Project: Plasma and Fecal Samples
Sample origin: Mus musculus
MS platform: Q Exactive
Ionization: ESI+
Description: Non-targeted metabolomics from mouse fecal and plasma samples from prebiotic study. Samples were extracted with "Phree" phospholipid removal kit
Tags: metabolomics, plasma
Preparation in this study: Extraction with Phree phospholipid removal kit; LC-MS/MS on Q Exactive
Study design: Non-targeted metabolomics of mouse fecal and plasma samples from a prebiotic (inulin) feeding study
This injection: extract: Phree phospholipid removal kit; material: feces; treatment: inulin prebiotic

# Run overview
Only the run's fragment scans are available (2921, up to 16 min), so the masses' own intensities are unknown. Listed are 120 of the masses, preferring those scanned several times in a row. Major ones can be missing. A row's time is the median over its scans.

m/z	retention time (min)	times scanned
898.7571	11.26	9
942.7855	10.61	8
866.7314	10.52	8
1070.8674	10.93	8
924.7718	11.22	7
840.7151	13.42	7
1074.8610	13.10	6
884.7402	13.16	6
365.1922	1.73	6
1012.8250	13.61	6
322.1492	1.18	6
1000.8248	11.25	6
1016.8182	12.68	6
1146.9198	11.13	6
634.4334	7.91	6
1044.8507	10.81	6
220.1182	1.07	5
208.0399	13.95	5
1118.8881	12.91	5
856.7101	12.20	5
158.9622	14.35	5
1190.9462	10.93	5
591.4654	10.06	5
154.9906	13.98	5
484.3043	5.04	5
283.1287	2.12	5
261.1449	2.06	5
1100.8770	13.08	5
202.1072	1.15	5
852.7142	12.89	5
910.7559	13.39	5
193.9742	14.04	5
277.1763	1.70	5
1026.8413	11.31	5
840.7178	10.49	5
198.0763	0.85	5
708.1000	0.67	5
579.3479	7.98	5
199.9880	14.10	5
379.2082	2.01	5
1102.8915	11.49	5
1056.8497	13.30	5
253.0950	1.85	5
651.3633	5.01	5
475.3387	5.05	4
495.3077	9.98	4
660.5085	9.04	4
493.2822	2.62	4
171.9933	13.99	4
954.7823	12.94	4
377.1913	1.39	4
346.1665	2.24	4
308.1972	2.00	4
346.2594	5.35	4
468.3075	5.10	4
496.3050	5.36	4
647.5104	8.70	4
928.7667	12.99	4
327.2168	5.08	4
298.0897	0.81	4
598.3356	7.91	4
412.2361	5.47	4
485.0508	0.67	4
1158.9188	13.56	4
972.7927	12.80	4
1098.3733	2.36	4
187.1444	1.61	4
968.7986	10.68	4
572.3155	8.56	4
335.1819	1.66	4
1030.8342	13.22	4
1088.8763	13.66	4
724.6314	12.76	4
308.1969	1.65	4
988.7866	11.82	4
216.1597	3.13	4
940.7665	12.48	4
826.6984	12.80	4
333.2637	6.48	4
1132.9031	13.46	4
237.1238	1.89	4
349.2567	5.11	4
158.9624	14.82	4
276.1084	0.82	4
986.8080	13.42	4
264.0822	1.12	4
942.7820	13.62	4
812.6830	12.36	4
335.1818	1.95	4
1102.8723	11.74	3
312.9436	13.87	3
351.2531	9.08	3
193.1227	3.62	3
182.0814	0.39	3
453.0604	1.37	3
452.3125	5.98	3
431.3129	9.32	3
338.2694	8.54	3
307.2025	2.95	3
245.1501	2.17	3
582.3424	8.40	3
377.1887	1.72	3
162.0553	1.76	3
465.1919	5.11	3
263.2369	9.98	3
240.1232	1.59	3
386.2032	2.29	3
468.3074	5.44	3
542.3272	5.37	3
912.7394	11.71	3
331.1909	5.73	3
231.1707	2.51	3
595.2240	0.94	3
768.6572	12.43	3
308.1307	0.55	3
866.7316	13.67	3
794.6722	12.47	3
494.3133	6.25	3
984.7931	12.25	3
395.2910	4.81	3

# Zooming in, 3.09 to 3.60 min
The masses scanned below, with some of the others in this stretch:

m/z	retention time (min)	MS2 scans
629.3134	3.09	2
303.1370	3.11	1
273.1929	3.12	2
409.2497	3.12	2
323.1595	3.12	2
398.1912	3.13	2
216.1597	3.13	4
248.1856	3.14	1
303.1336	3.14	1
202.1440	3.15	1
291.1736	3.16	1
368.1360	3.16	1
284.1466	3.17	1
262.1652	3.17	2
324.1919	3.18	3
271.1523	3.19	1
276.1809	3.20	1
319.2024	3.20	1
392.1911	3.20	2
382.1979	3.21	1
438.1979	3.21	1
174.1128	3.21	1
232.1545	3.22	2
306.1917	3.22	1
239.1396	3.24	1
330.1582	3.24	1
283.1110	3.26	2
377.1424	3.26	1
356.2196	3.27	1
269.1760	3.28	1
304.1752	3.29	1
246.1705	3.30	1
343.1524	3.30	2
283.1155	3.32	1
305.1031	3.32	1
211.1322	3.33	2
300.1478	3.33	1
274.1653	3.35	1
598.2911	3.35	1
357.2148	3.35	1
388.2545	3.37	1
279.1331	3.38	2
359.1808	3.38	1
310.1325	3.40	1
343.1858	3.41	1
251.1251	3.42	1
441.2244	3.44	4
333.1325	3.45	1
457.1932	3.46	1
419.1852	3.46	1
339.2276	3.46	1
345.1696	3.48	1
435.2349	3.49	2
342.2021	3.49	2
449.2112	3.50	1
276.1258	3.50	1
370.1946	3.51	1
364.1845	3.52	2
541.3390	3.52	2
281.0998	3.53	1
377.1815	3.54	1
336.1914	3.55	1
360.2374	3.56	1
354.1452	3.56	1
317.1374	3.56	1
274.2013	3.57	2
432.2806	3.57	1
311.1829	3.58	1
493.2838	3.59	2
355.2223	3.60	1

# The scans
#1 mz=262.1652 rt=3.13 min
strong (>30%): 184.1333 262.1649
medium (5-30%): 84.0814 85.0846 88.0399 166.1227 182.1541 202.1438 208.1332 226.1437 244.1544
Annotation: Composition C12H24NO5+; not identified further.
Annotated peaks:
84.0814: C5H10N+
88.0399: C3H6NO2+
166.1227: C10H16NO+
182.1541: C11H20NO+ loss of CH4O4
184.1333: C10H18NO2+ loss of C2H6O3
202.1438: C10H20NO3+ loss of C2H4O2
208.1332: C12H18NO2+ loss of 3 H2O
226.1437: C12H20NO3+ loss of 2 H2O
244.1544: C12H22NO4+ loss of H2O
262.1649: precursor

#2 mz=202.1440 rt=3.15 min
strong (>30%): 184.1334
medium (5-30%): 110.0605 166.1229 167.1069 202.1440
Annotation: Ion C10H20NO3+, likely [M+H]+ of C10H19NO3; structure open.
Candidates for C10H19NO3 [M+H]+, with the chance of each:
4-amino-5-oxodecanoic acid, CCCCCC(=O)C(N)CCC(=O)O: 0.24
8(S)-Amino-2(R)-methyl-7-oxononanoic acid, CC(N)C(=O)CCCCC(C)C(=O)O: 0.04
something else: 0.72
Annotated peaks:
110.0605: C6H8NO+
166.1229: C10H16NO+ loss of 2 H2O
167.1069: C10H15O2+ loss of H2O + NH3
184.1334: C10H18NO2+ loss of H2O
202.1440: precursor

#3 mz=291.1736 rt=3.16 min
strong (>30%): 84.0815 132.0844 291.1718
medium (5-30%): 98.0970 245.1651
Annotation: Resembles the [M+H]+ spectrum of Met-Leu (CSCCC(N)C(=O)NC(CC(C)C)C(=O)O, m/z 263.1424); the precursor differs by +C2H4. Ion C13H27N2O3S+, neutral C13H26N2O3S. Treat the relationship as a lead only.
Annotated peaks:
84.0815: C5H10N+
98.0970: C6H12N+
132.0844: C6H14NS+
291.1718: precursor

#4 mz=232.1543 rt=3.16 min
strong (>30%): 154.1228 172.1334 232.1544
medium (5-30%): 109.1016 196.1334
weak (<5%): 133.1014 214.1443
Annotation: Composition C11H22NO4+; not identified further.
Annotated peaks:
109.1016: C8H13+
133.1014: C10H13+
154.1228: C9H16NO+ loss of C2H6O3
172.1334: C9H18NO2+ loss of C2H4O2
196.1334: C11H18NO2+ loss of 2 H2O
214.1443: C11H20NO3+ loss of H2O
232.1544: precursor

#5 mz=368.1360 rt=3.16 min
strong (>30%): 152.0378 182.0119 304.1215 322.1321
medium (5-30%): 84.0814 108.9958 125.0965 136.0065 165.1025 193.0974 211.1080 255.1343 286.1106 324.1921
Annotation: Ion C14H26NO8S+, likely [M+H]+ of C14H25NO8S; structure open.
Candidates for C14H25NO8S [M+H]+, with the chance of each:
O=C(O)CCCCCCCC(=O)CC(NCCS(=O)(=O)O)C(=O)O (in silico): 0.16
something else: 0.84
Annotated peaks:
84.0814: C5H10N+
108.9958: C2H5O3S+
125.0965: C8H13O+
136.0065: C3H6NO3S+
152.0378: C4H10NO3S+
182.0119: C4H8NO5S+
286.1106: C13H20NO4S+
304.1215: C13H22NO5S+ loss of CH2O2 + H2O
322.1321: C13H24NO6S+ loss of CH2O2

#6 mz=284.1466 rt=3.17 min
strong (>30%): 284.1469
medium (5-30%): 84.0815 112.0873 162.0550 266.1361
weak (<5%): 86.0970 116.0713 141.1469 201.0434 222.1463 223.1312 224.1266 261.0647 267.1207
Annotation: Composition C12H23NNaO5+; not identified further. This ion alone may not settle the call.
Annotated peaks:
84.0815: C5H10N+
86.0970: C5H12N+
116.0713: C5H10NO2+
222.1463: C11H21NNaO2+ loss of CH2O3
223.1312: C11H20NaO3+ loss of CH3NO2
224.1266: C10H19NNaO3+ loss of C2H4O2
266.1361: C12H21NNaO4+ loss of H2O
267.1207: C12H20NaO5+ loss of NH3
284.1469: precursor

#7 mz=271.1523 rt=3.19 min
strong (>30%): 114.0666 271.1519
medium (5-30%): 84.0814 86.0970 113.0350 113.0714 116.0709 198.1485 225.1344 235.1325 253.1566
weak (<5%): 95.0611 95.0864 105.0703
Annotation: Losses from the precursor: 2 H2O to 235.1325. Fragments with one fitting formula: 113.0714 C5H9N2O+, 105.0703 C8H9+, 95.0864 C7H11+, 95.0611 C5H7N2+, 86.0970 C5H12N+, 84.0814 C5H10N+.

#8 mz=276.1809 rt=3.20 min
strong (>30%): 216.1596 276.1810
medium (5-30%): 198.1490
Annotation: Ion C13H26NO5+, likely [M+H]+ of C13H25NO5; structure open.
Annotated peaks:
198.1490: C11H20NO2+ loss of C2H6O3
216.1596: C11H22NO3+ loss of C2H4O2
276.1810: precursor

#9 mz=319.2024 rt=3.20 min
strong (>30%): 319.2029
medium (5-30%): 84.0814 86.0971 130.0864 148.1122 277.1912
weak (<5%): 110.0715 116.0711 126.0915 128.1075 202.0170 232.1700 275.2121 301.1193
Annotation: Ion C18H27N2O3+, likely [M+H]+ of C18H26N2O3; structure open.
Annotated peaks:
84.0814: C5H10N+
86.0971: C5H12N+
116.0711: C5H10NO2+
126.0915: C7H12NO+
128.1075: C7H14NO+
130.0864: C6H12NO2+
148.1122: C10H14N+
232.1700: C15H22NO+ loss of C3H5NO2
275.2121: C17H27N2O+ loss of CO2
277.1912: C16H25N2O2+ loss of C2H2O
319.2029: precursor

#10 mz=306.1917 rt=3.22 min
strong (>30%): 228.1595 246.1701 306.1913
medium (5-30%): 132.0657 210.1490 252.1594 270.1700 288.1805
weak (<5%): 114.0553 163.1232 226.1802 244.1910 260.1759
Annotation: Ion C14H28NO6+, likely [M+H]+ of C14H27NO6; structure open.
Annotated peaks:
114.0553: C5H8NO2+
132.0657: C5H10NO3+
210.1490: C12H20NO2+
226.1802: C13H24NO2+ loss of CH4O4
228.1595: C12H22NO3+ loss of C2H6O3
244.1910: C13H26NO3+ loss of CH2O3
246.1701: C12H24NO4+ loss of C2H4O2
252.1594: C14H22NO3+ loss of 3 H2O
270.1700: C14H24NO4+ loss of 2 H2O
288.1805: C14H26NO5+ loss of H2O
306.1913: precursor

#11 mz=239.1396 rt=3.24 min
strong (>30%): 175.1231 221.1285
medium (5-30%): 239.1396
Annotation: Composition C12H19N2O3+; not identified further.
Annotated peaks:
175.1231: C11H15N2+ loss of CH2O2 + H2O
221.1285: C12H17N2O2+ loss of H2O
239.1396: precursor

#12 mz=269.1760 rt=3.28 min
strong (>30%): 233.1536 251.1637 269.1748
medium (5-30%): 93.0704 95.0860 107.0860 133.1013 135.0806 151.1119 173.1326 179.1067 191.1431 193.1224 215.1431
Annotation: Ion C15H25O4+, likely [M+H]+ of C15H24O4; structure open.
Candidates for C15H24O4 [M+H]+, with the chance of each:
Deoxydihydro-artemisinin, CC1CCC2C(C)C(O)OC3OC4(C)CCC1C32O4: 0.07
CC1CCC2C(C)COC3OC4(C)CCC1C32OO4: 0.03
something else: 0.90
Annotated peaks:
93.0704: C7H9+
95.0860: C7H11+
107.0860: C8H11+
133.1013: C10H13+
135.0806: C9H11O+
151.1119: C10H15O+
173.1326: C13H17+
179.1067: C11H15O2+ loss of C4H10O2
191.1431: C13H19O+ loss of C2H6O3
193.1224: C12H17O2+ loss of C3H8O2
215.1431: C15H19O+ loss of 3 H2O
233.1536: C15H21O2+ loss of 2 H2O
251.1637: C15H23O3+ loss of H2O
269.1748: precursor

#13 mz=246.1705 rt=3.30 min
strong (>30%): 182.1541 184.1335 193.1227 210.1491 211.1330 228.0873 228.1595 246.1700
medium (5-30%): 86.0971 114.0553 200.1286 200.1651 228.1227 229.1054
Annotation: Composition C12H24NO4+; not identified further.
Annotated peaks:
86.0971: C5H12N+
114.0553: C5H8NO2+
182.1541: C11H20NO+ loss of CH2O2 + H2O
184.1335: C10H18NO2+ loss of C2H6O2
193.1227: C12H17O2+ loss of 2 H2O + NH3
200.1286: C10H18NO3+ loss of C2H6O
200.1651: C11H22NO2+ loss of CH2O2
210.1491: C12H20NO2+ loss of 2 H2O
211.1330: C12H19O3+ loss of H2O + NH3
228.1595: C12H22NO3+ loss of H2O
246.1700: precursor

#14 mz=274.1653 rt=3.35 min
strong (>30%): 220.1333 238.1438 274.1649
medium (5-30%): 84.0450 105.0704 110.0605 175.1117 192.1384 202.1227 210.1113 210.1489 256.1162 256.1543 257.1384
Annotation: Ion C13H24NO5+, likely [M+H]+ of C13H23NO5; structure open.
Candidates for C13H23NO5 [M+H]+, with the chance of each:
NC(CCC(=O)O)C(=O)CCCCCCCC(=O)O (in silico): 0.15
something else: 0.85
Annotated peaks:
84.0450: C4H6NO+
105.0704: C8H9+
110.0605: C6H8NO+
175.1117: C12H15O+
192.1384: C12H18NO+
202.1227: C13H16NO+
210.1489: C12H20NO2+ loss of CH2O2 + H2O
220.1333: C13H18NO2+ loss of 3 H2O
238.1438: C13H20NO3+ loss of 2 H2O
256.1543: C13H22NO4+ loss of H2O
257.1384: C13H21O5+ loss of NH3
274.1649: precursor

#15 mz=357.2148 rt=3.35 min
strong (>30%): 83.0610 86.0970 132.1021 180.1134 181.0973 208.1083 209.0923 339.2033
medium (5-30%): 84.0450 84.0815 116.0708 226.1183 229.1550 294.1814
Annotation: Ion C16H29N4O5+, likely [M+H]+ of C16H28N4O5; structure open.
Candidates for C16H28N4O5 [M+H]+, with the chance of each:
Gln-Pro-Leu, CC(C)CC(NC(=O)C1CCCN1C(=O)C(N)CCC(N)=O)C(=O)O: 0.27
Gln-Pro-Ile, CCC(C)C(NC(=O)C1CCCN1C(=O)C(N)CCC(N)=O)C(=O)O: 0.15
something else: 0.58
Annotated peaks:
83.0610: C4H7N2+
84.0450: C4H6NO+
84.0815: C5H10N+
86.0970: C5H12N+
116.0708: C5H10NO2+
132.1021: C6H14NO2+
180.1134: C9H14N3O+
181.0973: C9H13N2O2+
208.1083: C10H14N3O2+
209.0923: C10H13N2O3+
226.1183: C10H16N3O3+
229.1550: C11H21N2O3+
294.1814: C15H24N3O3+ loss of CH5NO2
339.2033: C16H27N4O4+ loss of H2O

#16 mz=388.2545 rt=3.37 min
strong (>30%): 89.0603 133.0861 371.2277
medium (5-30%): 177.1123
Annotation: Best structure, with high confidence: Octaethylene glycol, OCCOCCOCCOCCOCCOCCOCCOCCO (C16H34O9, [M+NH4]+).
Candidates for C16H34O9 [M+NH4]+, with the chance of each:
Octaethylene glycol, OCCOCCOCCOCCOCCOCCOCCOCCO: 0.91
something else: 0.09
Annotated peaks:
89.0603: C4H9O2+
133.0861: C6H13O3+
177.1123: C8H17O4+
371.2277: C16H35O9+ loss of NH3

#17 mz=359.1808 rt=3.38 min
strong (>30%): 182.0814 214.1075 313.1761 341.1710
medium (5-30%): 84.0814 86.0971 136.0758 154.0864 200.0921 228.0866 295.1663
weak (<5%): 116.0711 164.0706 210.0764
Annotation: Ion formula probably C16H27N2O7+.
Annotated peaks:
84.0814: C5H10N+
86.0971: C5H12N+
116.0711: C5H10NO2+
136.0758: C8H10NO+
154.0864: C8H12NO2+
164.0706: C9H10NO2+
182.0814: C9H12NO3+
200.0921: C9H14NO4+
210.0764: C10H12NO4+
214.1075: C10H16NO4+
228.0866: C10H14NO5+
295.1663: C15H23N2O4+ loss of CH2O2 + H2O
313.1761: C15H25N2O5+ loss of CH2O2
341.1710: C16H25N2O6+ loss of H2O

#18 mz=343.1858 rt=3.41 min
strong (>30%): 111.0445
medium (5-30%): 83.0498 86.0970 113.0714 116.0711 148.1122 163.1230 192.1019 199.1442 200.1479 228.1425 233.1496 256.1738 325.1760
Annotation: Ion C16H27N2O6+, likely [M+H]+ of C16H26N2O6; structure open. Likely class: Carboxylic acids and derivatives.
Annotated peaks:
83.0498: C5H7O+
86.0970: C5H12N+
111.0445: C6H7O2+
113.0714: C5H9N2O+
116.0711: C5H10NO2+
148.1122: C10H14N+
163.1230: C10H15N2+
192.1019: C11H14NO2+
199.1442: C10H19N2O2+
233.1496: C10H21N2O4+
325.1760: C16H25N2O5+ loss of H2O

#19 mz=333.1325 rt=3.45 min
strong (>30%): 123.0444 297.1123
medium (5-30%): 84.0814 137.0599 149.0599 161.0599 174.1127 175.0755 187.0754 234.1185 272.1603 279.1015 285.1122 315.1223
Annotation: Losses from the precursor: 2 H2O to 297.1123, 3 H2O to 279.1015, C6H10O4 to 187.0754. Fragments with one fitting formula: 123.0444 C7H7O2+, 84.0814 C5H10N+.

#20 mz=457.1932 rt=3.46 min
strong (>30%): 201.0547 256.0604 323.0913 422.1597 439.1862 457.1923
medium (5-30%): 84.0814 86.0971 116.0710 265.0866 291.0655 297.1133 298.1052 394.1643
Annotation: Fragments with one fitting formula: 116.0710 C5H10NO2+, 86.0971 C5H12N+, 84.0814 C5H10N+.

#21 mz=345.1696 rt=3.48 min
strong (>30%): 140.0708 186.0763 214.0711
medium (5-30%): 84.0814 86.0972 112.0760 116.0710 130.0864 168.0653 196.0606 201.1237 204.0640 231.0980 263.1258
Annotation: Fragments with one fitting formula: 116.0710 C5H10NO2+, 112.0760 C6H10NO+, 86.0972 C5H12N+, 84.0814 C5H10N+.

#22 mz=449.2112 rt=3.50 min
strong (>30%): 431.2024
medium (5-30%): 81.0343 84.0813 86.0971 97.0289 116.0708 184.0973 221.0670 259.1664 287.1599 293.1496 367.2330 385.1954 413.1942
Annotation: Losses from the precursor: H2O to 431.2024, CH2O2 + H2O to 385.1954, C6H10O5 to 287.1599. Fragments with one fitting formula: 116.0708 C5H10NO2+, 97.0289 C5H5O2+, 86.0971 C5H12N+, 84.0813 C5H10N+, 81.0343 C5H5O+. Tentative formulas, best first: C19H33N2O10+ 0.35.

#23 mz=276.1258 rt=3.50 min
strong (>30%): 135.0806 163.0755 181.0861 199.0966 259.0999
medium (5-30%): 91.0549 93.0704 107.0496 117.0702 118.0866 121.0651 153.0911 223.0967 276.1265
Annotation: Composition C12H22NO4S+; not identified further.
Annotated peaks:
91.0549: C7H7+
93.0704: C7H9+
107.0496: C7H7O+
117.0702: C9H9+
121.0651: C8H9O+
135.0806: C9H11O+
153.0911: C9H13O2+
163.0755: C10H11O2+
181.0861: C10H13O3+
199.0966: C10H15O4+ loss of C2H7NS
259.0999: C12H19O4S+ loss of NH3
276.1265: precursor

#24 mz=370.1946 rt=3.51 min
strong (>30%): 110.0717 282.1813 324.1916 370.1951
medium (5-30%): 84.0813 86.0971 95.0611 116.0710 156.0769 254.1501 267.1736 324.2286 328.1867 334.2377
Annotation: Fragments with one fitting formula: 156.0769 C6H10N3O2+, 116.0710 C5H10NO2+, 95.0611 C5H7N2+, 86.0971 C5H12N+, 84.0813 C5H10N+.

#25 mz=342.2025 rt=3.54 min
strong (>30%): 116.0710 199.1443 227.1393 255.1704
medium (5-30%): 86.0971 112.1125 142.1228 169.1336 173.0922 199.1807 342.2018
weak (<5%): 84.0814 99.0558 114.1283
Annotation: Ion C16H28N3O5+, likely [M+H]+ of C16H27N3O5; structure open.
Annotated peaks:
84.0814: C5H10N+
86.0971: C5H12N+
99.0558: C4H7N2O+
112.1125: C7H14N+
114.1283: C7H16N+
116.0710: C5H10NO2+
142.1228: C8H16NO+
169.1336: C9H17N2O+
173.0922: C7H13N2O3+
199.1443: C10H19N2O2+
199.1807: C11H23N2O+
227.1393: C11H19N2O3+
255.1704: C13H23N2O3+ loss of C3H5NO2
342.2018: precursor

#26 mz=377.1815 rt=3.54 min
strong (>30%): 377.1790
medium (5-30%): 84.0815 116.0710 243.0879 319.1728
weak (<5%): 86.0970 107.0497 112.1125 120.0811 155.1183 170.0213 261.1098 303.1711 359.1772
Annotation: Fragments with one fitting formula: 155.1183 C8H15N2O+, 120.0811 C8H10N+, 116.0710 C5H10NO2+, 112.1125 C7H14N+, 107.0497 C7H7O+, 86.0970 C5H12N+, 84.0815 C5H10N+.

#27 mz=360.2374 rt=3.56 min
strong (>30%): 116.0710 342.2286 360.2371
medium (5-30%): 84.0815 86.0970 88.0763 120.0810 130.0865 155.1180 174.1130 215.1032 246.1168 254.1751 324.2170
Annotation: Ion formula probably C18H34NO6+. A better scan would help confirm this.
Annotated peaks:
84.0815: C5H10N+
86.0970: C5H12N+
88.0763: C4H10NO+
116.0710: C5H10NO2+
120.0810: C8H10N+
130.0865: C6H12NO2+
174.1130: C8H16NO3+
254.1751: C14H24NO3+
324.2170: C18H30NO4+ loss of 2 H2O
342.2286: C18H32NO5+ loss of H2O
360.2371: precursor

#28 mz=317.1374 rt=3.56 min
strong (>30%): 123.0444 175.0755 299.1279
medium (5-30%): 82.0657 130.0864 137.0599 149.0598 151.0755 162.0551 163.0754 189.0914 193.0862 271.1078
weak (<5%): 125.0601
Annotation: Composition C18H21O5+; not identified further.
Annotated peaks:
123.0444: C7H7O2+
125.0601: C7H9O2+
137.0599: C8H9O2+
149.0598: C9H9O2+
151.0755: C9H11O2+
163.0754: C10H11O2+
175.0755: C11H11O2+
189.0914: C12H13O2+
193.0862: C11H13O3+
299.1279: C18H19O4+ loss of H2O

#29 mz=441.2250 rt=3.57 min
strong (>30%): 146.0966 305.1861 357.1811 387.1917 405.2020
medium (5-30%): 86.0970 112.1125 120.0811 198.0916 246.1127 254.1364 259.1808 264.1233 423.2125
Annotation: Ion C21H33N2O8+, likely [M+H]+ of C21H32N2O8; structure open.
Annotated peaks:
86.0970: C5H12N+
112.1125: C7H14N+
120.0811: C8H10N+
146.0966: C10H12N+
198.0916: C13H12NO+
246.1127: C14H16NO3+
259.1808: C16H23N2O+
264.1233: C14H18NO4+
305.1861: C17H25N2O3+
357.1811: C20H25N2O4+
387.1917: C21H27N2O5+ loss of 3 H2O
405.2020: C21H29N2O6+ loss of 2 H2O
423.2125: C21H31N2O7+ loss of H2O

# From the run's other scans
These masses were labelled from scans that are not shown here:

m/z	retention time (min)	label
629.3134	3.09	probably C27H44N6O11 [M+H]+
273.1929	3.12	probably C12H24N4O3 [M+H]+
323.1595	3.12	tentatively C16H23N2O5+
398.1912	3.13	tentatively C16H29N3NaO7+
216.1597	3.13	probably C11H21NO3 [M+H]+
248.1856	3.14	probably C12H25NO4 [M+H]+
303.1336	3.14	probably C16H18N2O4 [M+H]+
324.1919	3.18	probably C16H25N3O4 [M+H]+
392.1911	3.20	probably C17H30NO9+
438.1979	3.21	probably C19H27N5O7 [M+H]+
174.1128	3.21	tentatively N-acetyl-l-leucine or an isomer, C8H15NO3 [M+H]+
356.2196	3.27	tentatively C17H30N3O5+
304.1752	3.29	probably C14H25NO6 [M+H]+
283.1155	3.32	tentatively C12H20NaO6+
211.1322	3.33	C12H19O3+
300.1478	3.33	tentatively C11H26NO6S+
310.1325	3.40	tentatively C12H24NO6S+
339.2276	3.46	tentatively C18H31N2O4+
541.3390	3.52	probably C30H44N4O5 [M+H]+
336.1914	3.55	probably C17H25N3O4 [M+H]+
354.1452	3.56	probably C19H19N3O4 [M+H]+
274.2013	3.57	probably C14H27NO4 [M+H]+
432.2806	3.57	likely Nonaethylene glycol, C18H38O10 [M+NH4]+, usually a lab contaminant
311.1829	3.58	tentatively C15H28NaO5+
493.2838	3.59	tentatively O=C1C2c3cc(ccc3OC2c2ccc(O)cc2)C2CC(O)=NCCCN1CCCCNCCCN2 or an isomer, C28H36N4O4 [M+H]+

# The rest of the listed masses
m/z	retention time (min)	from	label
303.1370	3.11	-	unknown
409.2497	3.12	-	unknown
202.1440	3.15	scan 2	probably C10H19NO3 [M+H]+
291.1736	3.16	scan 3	probably C13H26N2O3S [M+H]+
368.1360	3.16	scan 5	probably C14H25NO8S [M+H]+
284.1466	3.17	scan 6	probably C12H23NNaO5+
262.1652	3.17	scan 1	C12H24NO5+
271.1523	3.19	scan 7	unknown
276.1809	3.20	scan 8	probably C13H25NO5 [M+H]+
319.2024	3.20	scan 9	probably C18H26N2O3 [M+H]+
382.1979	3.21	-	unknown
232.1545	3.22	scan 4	C11H22NO4+
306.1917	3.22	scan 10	probably C14H27NO6 [M+H]+
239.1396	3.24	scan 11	C12H19N2O3+
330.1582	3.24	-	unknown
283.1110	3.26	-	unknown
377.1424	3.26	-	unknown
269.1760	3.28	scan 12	probably C15H24O4 [M+H]+
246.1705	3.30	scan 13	C12H24NO4+
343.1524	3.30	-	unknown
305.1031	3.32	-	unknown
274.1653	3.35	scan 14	probably C13H23NO5 [M+H]+
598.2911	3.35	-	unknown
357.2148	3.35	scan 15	probably C16H28N4O5 [M+H]+
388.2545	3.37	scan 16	Octaethylene glycol, C16H34O9 [M+NH4]+, usually a lab contaminant
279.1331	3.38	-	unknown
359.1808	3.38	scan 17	tentatively C16H27N2O7+
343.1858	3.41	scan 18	probably C16H26N2O6 [M+H]+
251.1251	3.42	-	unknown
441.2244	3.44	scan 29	probably C21H32N2O8 [M+H]+
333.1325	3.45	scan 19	unknown
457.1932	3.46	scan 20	unknown
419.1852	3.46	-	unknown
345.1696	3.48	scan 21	unknown
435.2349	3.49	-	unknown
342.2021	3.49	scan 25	probably C16H27N3O5 [M+H]+
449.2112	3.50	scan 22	unknown
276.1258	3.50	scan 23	C12H22NO4S+
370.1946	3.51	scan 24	unknown
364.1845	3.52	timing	probably [M+Na]+ of the molecule that gives 342.2021 (C16H27N3O5)
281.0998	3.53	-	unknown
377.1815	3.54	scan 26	unknown
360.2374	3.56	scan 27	tentatively C18H34NO6+
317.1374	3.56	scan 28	C18H21O5+
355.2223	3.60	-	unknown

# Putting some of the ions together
- At 3.49 min, 2 masses probably come from one molecule, C16H27N3O5: 342.2021 [M+H]+ and 364.1845 [M+Na]+.